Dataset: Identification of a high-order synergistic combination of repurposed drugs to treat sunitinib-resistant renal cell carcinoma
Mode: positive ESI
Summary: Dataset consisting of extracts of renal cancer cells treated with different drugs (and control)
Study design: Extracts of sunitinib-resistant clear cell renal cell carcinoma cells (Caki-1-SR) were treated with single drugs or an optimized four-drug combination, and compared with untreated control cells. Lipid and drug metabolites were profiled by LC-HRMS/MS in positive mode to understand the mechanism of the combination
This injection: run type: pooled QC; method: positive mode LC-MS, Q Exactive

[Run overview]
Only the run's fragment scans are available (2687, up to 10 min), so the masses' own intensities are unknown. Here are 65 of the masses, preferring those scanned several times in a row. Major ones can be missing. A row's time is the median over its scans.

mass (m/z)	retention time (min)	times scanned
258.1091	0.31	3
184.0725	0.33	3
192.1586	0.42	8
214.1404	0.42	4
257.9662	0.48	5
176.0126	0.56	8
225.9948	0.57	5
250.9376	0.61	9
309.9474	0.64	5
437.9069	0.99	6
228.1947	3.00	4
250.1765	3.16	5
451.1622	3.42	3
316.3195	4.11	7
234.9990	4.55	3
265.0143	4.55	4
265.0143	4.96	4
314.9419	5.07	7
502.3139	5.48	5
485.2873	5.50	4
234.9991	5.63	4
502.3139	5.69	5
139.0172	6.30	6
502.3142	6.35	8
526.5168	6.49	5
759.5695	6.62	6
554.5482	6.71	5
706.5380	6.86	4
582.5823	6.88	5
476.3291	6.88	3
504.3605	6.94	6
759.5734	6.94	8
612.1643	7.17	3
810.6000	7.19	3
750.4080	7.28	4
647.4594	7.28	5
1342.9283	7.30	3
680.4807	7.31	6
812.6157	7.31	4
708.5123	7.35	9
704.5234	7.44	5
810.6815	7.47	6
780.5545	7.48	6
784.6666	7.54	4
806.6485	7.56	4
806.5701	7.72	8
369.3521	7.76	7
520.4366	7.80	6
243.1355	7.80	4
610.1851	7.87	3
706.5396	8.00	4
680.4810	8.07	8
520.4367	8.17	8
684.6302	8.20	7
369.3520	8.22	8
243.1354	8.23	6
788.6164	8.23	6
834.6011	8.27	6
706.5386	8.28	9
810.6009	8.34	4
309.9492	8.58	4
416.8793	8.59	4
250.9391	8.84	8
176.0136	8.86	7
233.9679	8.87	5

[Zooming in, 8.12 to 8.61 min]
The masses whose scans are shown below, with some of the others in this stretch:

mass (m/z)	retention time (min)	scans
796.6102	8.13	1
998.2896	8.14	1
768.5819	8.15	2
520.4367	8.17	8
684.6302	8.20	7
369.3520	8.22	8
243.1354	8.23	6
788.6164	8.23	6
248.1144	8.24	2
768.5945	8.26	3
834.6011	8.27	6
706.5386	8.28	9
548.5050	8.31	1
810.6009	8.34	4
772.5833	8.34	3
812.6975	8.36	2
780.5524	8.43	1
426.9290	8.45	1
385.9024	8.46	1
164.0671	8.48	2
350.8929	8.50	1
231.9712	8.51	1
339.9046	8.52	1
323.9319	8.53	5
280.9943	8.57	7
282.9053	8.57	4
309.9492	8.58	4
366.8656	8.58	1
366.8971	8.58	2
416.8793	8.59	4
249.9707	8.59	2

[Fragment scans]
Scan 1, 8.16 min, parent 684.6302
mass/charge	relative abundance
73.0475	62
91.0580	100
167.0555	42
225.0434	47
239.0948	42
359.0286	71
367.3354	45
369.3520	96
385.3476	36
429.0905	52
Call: Reads as siloxane background ion.

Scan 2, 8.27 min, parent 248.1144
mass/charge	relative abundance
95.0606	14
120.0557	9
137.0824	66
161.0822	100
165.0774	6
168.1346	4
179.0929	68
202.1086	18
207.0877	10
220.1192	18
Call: Mass differences fit CO to 220.1192, CH2O2 to 202.1086. Tentative composition C11H14N5O2+.

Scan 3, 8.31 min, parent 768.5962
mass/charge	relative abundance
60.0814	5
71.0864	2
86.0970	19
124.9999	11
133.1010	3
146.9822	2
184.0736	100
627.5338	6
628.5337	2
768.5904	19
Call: Tentative composition C44H83NO7P+. This scan alone may not settle the call.

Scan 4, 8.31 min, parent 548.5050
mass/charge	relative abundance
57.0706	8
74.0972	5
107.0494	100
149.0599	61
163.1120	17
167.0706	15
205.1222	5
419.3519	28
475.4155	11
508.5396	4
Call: Fragment formulas: 149.0599 C9H9O2+, 107.0494 C7H7O+. Likely Irganox 1076, CCCCCCCCCCCCCCCCCCOC(=O)CCc1cc(C(C)(C)C)c(O)c(C(C)(C)C)c1 or a close isomer (C35H62O3, [M+NH4]+). Class: Fatty Acyls.

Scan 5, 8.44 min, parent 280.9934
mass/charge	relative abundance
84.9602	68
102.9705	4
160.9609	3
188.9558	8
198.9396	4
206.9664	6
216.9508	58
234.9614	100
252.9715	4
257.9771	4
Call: Reads as inorganic or metal-containing ion.

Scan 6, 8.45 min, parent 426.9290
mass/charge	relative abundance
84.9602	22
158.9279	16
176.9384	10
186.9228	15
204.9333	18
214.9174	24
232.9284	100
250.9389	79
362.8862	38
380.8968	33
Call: Reads as inorganic or metal-containing ion.

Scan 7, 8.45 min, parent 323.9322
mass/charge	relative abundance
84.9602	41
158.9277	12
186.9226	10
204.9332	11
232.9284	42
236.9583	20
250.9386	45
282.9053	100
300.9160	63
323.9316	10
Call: Reads as inorganic or metal-containing ion.

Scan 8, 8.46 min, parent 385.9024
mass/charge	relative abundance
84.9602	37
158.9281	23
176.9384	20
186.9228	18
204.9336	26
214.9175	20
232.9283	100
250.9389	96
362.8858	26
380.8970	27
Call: Reads as inorganic or metal-containing ion.

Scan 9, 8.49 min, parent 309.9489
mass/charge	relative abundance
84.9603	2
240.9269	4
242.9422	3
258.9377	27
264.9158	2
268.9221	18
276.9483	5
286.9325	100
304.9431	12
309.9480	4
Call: Reads as inorganic or metal-containing ion.

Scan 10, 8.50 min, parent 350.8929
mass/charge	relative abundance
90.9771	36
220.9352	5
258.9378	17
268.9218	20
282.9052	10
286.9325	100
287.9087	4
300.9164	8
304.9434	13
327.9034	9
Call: Reads as inorganic or metal-containing ion.

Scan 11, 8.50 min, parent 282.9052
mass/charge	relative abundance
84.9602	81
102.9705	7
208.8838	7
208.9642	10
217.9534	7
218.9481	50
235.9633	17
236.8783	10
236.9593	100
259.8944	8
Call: Reads as inorganic or metal-containing ion.

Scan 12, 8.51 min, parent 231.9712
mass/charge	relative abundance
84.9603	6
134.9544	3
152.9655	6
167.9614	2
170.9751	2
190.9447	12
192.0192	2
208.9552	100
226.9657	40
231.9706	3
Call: Reads as inorganic or metal-containing ion.

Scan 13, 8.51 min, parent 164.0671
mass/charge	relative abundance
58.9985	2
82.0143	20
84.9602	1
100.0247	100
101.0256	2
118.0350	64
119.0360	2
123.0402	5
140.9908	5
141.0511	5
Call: Reads as magnesium adduct ion (MgC6H10N3O+).

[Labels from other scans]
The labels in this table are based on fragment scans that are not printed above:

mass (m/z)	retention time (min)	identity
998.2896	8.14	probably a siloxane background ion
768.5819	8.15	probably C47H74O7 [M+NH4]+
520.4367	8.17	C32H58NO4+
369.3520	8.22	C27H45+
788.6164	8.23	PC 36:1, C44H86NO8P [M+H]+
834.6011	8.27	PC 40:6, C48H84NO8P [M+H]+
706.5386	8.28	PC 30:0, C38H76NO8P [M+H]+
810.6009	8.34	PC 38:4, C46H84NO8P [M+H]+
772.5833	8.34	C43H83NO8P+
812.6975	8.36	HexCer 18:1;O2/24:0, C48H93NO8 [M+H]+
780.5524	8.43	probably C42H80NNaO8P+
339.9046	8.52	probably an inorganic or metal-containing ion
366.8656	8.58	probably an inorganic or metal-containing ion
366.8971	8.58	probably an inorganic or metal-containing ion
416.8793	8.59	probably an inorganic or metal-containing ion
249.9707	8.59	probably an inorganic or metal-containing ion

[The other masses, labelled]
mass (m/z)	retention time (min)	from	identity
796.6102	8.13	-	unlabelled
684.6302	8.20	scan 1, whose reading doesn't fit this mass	unlabelled
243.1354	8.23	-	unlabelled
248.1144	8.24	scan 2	tentatively C11H14N5O2+
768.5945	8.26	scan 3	tentatively C44H83NO7P+
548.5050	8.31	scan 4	likely Irganox 1076 or an isomer, C35H62O3 [M+NH4]+, usually a lab contaminant
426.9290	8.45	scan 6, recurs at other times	probably an inorganic or metal-containing ion (perhaps background, or a peak's tail)
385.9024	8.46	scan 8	probably an inorganic or metal-containing ion
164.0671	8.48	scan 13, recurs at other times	probably a magnesium adduct ion (perhaps background, or a peak's tail)
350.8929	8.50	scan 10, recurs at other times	probably an inorganic or metal-containing ion (perhaps background, or a peak's tail)
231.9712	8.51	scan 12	probably an inorganic or metal-containing ion
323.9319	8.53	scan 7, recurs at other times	probably an inorganic or metal-containing ion (perhaps background, or a peak's tail)
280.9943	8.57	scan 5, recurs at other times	probably an inorganic or metal-containing ion (perhaps background, or a peak's tail)
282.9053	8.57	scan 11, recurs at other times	probably an inorganic or metal-containing ion (perhaps background, or a peak's tail)
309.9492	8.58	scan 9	probably an inorganic or metal-containing ion